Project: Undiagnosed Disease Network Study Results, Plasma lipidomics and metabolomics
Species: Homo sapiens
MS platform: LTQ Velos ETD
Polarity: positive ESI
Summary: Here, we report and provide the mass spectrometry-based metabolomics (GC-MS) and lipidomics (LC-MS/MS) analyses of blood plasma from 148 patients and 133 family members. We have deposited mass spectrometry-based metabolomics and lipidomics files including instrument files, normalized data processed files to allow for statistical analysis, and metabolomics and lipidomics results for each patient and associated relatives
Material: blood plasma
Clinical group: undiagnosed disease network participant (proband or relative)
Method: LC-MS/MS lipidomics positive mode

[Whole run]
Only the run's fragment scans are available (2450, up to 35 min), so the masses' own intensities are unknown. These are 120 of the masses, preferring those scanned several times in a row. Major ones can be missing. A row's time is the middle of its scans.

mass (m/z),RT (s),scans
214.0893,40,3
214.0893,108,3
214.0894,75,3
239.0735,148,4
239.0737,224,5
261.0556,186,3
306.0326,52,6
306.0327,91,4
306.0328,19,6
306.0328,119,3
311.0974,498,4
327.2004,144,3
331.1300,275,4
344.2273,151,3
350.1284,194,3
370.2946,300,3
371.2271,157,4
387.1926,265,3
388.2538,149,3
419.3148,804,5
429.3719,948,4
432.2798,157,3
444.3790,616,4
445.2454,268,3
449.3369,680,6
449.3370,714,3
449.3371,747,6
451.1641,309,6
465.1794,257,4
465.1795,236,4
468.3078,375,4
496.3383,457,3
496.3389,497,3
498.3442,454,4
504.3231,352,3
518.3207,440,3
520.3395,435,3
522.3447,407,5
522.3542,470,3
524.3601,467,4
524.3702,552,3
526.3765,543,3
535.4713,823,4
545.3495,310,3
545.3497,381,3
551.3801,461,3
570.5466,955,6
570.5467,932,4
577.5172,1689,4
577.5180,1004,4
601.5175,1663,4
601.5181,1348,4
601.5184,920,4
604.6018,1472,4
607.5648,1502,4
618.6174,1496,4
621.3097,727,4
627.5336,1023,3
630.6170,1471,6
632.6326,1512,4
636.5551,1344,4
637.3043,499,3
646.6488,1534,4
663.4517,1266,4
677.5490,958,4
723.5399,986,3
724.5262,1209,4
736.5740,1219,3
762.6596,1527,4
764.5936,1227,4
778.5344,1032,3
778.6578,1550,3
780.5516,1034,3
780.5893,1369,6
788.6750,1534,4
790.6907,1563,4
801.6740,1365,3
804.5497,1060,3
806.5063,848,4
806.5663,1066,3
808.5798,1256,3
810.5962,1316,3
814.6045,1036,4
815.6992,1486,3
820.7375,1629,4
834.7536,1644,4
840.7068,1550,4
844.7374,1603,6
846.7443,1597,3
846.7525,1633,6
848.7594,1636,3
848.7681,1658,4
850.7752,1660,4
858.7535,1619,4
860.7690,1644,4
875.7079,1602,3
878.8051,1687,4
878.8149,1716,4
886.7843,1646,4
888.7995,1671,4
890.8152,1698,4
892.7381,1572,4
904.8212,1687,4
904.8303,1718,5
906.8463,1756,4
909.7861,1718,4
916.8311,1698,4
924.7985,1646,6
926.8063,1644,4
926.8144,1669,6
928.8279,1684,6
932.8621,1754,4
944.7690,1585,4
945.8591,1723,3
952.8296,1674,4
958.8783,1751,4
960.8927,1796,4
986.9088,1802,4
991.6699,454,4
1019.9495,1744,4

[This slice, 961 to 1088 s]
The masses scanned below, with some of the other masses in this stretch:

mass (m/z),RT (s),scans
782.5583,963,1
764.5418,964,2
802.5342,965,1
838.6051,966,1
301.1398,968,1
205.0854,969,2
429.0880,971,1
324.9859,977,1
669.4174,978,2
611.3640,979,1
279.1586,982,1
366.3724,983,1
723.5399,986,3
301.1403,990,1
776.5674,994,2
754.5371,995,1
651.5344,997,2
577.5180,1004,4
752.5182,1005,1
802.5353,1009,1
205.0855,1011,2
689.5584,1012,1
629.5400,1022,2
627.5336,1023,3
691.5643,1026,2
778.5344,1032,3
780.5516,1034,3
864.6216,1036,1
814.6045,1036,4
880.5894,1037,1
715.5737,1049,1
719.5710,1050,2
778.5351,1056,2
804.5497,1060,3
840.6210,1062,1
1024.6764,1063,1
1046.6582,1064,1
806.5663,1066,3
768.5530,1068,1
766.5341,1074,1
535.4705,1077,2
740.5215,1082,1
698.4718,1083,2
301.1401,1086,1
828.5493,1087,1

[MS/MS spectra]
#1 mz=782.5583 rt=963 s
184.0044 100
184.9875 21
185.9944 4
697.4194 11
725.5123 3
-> Ion formula probably C44H79NO8P+. The selected precursor is its M+2 isotope peak.

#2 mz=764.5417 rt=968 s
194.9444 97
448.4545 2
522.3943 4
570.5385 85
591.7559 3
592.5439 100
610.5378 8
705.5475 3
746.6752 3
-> Ion formula probably C40H79NO10P+. This scan alone may not settle the call. (p = 0.71).
Peak assignments: 592.5439 C34H75NO4P+

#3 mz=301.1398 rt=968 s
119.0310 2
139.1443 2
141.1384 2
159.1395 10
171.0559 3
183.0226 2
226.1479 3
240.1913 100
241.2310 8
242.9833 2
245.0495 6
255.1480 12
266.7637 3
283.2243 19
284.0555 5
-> Ion formula C16H22NaO4+; adduct and structure open. This ion alone may not settle the call.

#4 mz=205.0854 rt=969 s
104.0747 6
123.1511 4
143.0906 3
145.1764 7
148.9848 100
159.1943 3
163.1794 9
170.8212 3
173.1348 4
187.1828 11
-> Ion formula probably C12H13O3+. This scan alone may not settle the call. Some main peaks are unassigned, so the spectrum may be mixed.

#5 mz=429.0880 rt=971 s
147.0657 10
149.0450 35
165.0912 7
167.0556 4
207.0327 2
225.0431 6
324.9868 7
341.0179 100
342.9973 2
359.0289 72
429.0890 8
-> Reads as siloxane background ion. (p = 0.95)

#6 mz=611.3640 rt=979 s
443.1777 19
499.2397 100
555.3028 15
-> Ion formula probably C40H52O3P+. (p = 0.66). Class: Benzene and substituted derivatives.
Structure candidates for C40H51O3P [M+H]+, most likely first: CC(C)(C)c1ccc(OP(Oc2ccc(-c3ccccc3)cc2)Oc2ccc(C(C)(C)C)cc2C(C)(C)C)c(C(C)(C)C)c1 (in silico) (0.10); none of these (0.90)
Peak assignments: 555.3028 C36H44O3P+; 499.2397 C32H36O3P+; 443.1777 C28H28O3P+

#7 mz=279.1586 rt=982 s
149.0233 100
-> C16H23O4+; most likely C16H22O4 as [M+H]+. No structure assigned. (p = 0.82). Class: Benzene and substituted derivatives.
Structure candidates for C16H22O4 [M+H]+, most likely first: Dibutyl phthalate, CCCCOC(=O)c1ccccc1C(=O)OCCCC (0.29); Diisobutyl phthalate, CC(C)COC(=O)c1ccccc1C(=O)OCC(C)C (0.09); Octyl hydrogen phthalate, CCCCCCCCOC(=O)c1ccccc1C(=O)O (0.06); none of these (0.56)
Peak assignments: 149.0233 C8H5O3+

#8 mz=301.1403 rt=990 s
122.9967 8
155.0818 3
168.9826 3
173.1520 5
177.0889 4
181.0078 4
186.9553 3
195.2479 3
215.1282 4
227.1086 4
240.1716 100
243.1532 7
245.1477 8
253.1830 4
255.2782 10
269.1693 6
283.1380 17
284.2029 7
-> Ion formula probably C16H22NaO4+. This scan alone may not settle the call.

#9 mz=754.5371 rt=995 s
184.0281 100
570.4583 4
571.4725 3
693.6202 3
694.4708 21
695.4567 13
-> Ion formula probably C42H77NO8P+. (p = 0.83). Class: Glycerophospholipids. This ion alone may not settle the call.
Peak assignments: 184.0281 C8H9O3P+•

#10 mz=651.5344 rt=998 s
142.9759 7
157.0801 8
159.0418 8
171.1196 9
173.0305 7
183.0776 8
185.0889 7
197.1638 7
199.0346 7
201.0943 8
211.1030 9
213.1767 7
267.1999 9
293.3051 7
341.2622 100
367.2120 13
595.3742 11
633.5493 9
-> Ion formula C43H71O4+; adduct and structure open. This scan alone may not settle the call. Some main peaks are unassigned, so the spectrum may be mixed.

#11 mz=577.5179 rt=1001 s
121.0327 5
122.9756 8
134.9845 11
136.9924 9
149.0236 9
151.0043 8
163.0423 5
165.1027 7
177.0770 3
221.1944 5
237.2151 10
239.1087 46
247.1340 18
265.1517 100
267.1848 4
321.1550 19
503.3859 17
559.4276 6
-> Ion formula C37H69O4+; adduct and structure open. This scan alone may not settle the call. Some main peaks are unassigned, so the spectrum may be mixed.

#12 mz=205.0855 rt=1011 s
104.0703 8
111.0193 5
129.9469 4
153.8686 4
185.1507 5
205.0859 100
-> Ion formula probably C12H13O3+.

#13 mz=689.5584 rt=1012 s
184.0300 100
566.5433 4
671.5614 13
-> Ion formula probably C38H78N2O6P+.

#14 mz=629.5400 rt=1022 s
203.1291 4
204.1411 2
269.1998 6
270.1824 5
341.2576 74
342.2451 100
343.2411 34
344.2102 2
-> Ion formula probably C41H71O4+. The selected precursor is its M+2 isotope peak.

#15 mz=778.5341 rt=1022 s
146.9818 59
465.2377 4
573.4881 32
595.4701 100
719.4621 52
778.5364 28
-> Ion formula probably C42H78NNaO8P+. (p = 0.51). Class: Glycerophospholipids.
Peak assignments: 778.5364 C42H78NNaO8P+ precursor; 719.4621 C39H69NaO8P+; 573.4881 C37H65O4+; 146.9818 C2H5NaO4P+

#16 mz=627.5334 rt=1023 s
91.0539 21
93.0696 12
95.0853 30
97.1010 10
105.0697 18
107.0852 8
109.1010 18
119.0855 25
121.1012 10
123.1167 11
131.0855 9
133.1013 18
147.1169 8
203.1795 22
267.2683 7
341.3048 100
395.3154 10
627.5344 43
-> Ion formula probably C41H71O4+.
Peak assignments: 627.5344 C41H71O4+ precursor; 395.3154 C24H43O4+; 341.3048 C21H41O3+; 267.2683 C18H35O+; 203.1795 C15H23+; 147.1169 C11H15+; 133.1013 C10H13+; 131.0855 C10H11+; 123.1167 C9H15+; 121.1012 C9H13+; 119.0855 C9H11+; 109.1010 C8H13+; 107.0852 C8H11+; 105.0697 C8H9+; 97.1010 C7H13+; 95.0853 C7H11+; 93.0696 C7H9+; 91.0539 C7H7+

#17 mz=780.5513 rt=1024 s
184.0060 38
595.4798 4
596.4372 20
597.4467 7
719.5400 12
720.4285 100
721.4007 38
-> Ion formula probably C44H79NO8P+. This scan alone may not settle the call. Some main peaks are unassigned, so the spectrum may be mixed.

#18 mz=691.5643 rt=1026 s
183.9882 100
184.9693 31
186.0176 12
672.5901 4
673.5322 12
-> Reads as inorganic or metal-containing ion. This scan alone may not settle the call. (p = 0.55)

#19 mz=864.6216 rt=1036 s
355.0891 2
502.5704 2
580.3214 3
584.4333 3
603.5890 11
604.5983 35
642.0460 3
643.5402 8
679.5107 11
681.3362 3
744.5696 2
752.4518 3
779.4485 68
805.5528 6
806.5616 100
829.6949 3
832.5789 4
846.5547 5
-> Ion formula probably C46H90NO11S+.

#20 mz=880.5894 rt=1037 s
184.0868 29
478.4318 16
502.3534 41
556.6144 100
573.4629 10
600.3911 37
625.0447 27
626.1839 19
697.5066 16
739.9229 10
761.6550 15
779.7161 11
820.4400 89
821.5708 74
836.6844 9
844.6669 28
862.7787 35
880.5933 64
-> Ion formula probably C45H87NO13P+. This scan alone may not settle the call.

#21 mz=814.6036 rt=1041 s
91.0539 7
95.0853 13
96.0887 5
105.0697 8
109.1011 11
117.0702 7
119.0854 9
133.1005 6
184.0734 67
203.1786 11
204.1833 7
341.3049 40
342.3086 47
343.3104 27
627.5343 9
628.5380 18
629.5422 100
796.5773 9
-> Small ions: 119.0854 C9H11+, 117.0702 C9H9+, 109.1011 C8H13+, 105.0697 C8H9+, 95.0853 C7H11+, 91.0539 C7H7+.

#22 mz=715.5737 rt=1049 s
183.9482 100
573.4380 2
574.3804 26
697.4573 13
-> Ion formula probably C40H80N2O6P+. This scan alone may not settle the call. Some main peaks are unassigned, so the spectrum may be mixed.

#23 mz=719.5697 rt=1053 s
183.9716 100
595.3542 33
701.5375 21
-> Ion formula probably C39H80N2O7P+. This scan alone may not settle the call. Some main peaks are unassigned, so the spectrum may be mixed.

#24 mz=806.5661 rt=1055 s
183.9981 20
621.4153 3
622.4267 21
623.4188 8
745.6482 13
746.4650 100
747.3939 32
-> Ion formula probably C46H81NO8P+. This scan alone may not settle the call. Some main peaks are unassigned, so the spectrum may be mixed.

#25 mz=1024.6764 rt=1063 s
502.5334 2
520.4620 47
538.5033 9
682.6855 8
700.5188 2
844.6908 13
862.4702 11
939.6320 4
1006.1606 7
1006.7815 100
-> Ion formula probably C52H98NO18+. This scan alone may not settle the call. Some main peaks are unassigned, so the spectrum may be mixed.

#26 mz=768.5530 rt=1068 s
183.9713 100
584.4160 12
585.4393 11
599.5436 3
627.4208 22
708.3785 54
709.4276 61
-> Ion formula probably C43H79NO8P+. Some main peaks are unassigned, so the spectrum may be mixed.

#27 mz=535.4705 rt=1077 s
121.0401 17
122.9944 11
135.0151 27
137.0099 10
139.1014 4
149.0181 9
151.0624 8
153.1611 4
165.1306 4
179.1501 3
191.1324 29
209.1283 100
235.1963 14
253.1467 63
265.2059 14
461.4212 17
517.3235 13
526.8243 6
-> Ion formula C34H63O4+; adduct and structure open. This scan alone may not settle the call. Some main peaks are unassigned, so the spectrum may be mixed.

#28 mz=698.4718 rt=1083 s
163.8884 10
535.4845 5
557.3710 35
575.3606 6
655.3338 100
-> Ion formula C36H70NNaO8P+; adduct and structure open. This scan alone may not settle the call. Some main peaks are unassigned, so the spectrum may be mixed.

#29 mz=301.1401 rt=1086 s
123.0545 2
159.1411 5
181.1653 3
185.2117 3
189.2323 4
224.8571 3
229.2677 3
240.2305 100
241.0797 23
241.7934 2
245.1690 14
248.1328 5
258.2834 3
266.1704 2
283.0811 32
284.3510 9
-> Ion formula C16H22NaO4+; adduct and structure open. This ion alone may not settle the call. Some main peaks are unassigned, so the spectrum may be mixed.

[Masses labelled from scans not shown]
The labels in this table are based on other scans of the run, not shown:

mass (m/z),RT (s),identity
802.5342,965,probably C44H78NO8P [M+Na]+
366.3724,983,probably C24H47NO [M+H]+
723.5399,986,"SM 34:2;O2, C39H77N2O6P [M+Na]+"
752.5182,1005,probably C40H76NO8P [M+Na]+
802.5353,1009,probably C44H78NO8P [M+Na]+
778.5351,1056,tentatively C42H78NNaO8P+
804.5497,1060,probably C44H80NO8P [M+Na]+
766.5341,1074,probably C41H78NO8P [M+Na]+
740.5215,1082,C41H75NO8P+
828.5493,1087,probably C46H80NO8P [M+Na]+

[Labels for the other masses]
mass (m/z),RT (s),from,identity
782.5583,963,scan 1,perhaps an isotope peak of C44H79NO8P+
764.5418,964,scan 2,tentatively C40H79NO10P+
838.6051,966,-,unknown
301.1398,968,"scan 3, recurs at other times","probably C16H22NaO4+ (perhaps background, or a peak's tail)"
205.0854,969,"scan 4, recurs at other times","tentatively C12H13O3+ (the spectrum may be mixed) (perhaps background, or a peak's tail)"
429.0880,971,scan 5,probably a siloxane background ion
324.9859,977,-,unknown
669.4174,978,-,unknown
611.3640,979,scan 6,tentatively C40H52O3P+
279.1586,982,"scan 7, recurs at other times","probably C16H22O4 [M+H]+ (perhaps background, or a peak's tail)"
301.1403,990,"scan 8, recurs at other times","tentatively C16H22NaO4+ (perhaps background, or a peak's tail)"
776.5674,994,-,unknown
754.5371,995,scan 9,tentatively C42H77NO8P+
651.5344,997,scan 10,probably C43H71O4+ (the spectrum may be mixed)
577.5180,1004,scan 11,probably C37H69O4+ (the spectrum may be mixed)
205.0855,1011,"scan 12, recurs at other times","tentatively C12H13O3+ (perhaps background, or a peak's tail)"
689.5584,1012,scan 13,tentatively C38H78N2O6P+
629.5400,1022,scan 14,perhaps an isotope peak of C41H71O4+
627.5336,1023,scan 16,tentatively C41H71O4+
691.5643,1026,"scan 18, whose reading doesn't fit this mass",unknown
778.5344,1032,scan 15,tentatively C42H78NNaO8P+
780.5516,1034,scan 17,tentatively C44H79NO8P+ (the spectrum may be mixed)
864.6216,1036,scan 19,tentatively C46H90NO11S+
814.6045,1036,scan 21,unknown
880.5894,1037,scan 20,tentatively C45H87NO13P+
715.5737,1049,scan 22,tentatively C40H80N2O6P+ (the spectrum may be mixed)
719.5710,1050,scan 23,tentatively C39H80N2O7P+ (the spectrum may be mixed)
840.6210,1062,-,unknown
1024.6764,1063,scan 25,tentatively C52H98NO18+ (the spectrum may be mixed)
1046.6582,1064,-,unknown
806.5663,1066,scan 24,tentatively C46H81NO8P+ (the spectrum may be mixed)
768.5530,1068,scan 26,tentatively C43H79NO8P+ (the spectrum may be mixed)
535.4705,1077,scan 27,probably C34H63O4+ (the spectrum may be mixed)
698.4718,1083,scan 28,probably C36H70NNaO8P+ (the spectrum may be mixed)
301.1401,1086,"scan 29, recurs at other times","probably C16H22NaO4+ (the spectrum may be mixed) (perhaps background, or a peak's tail)"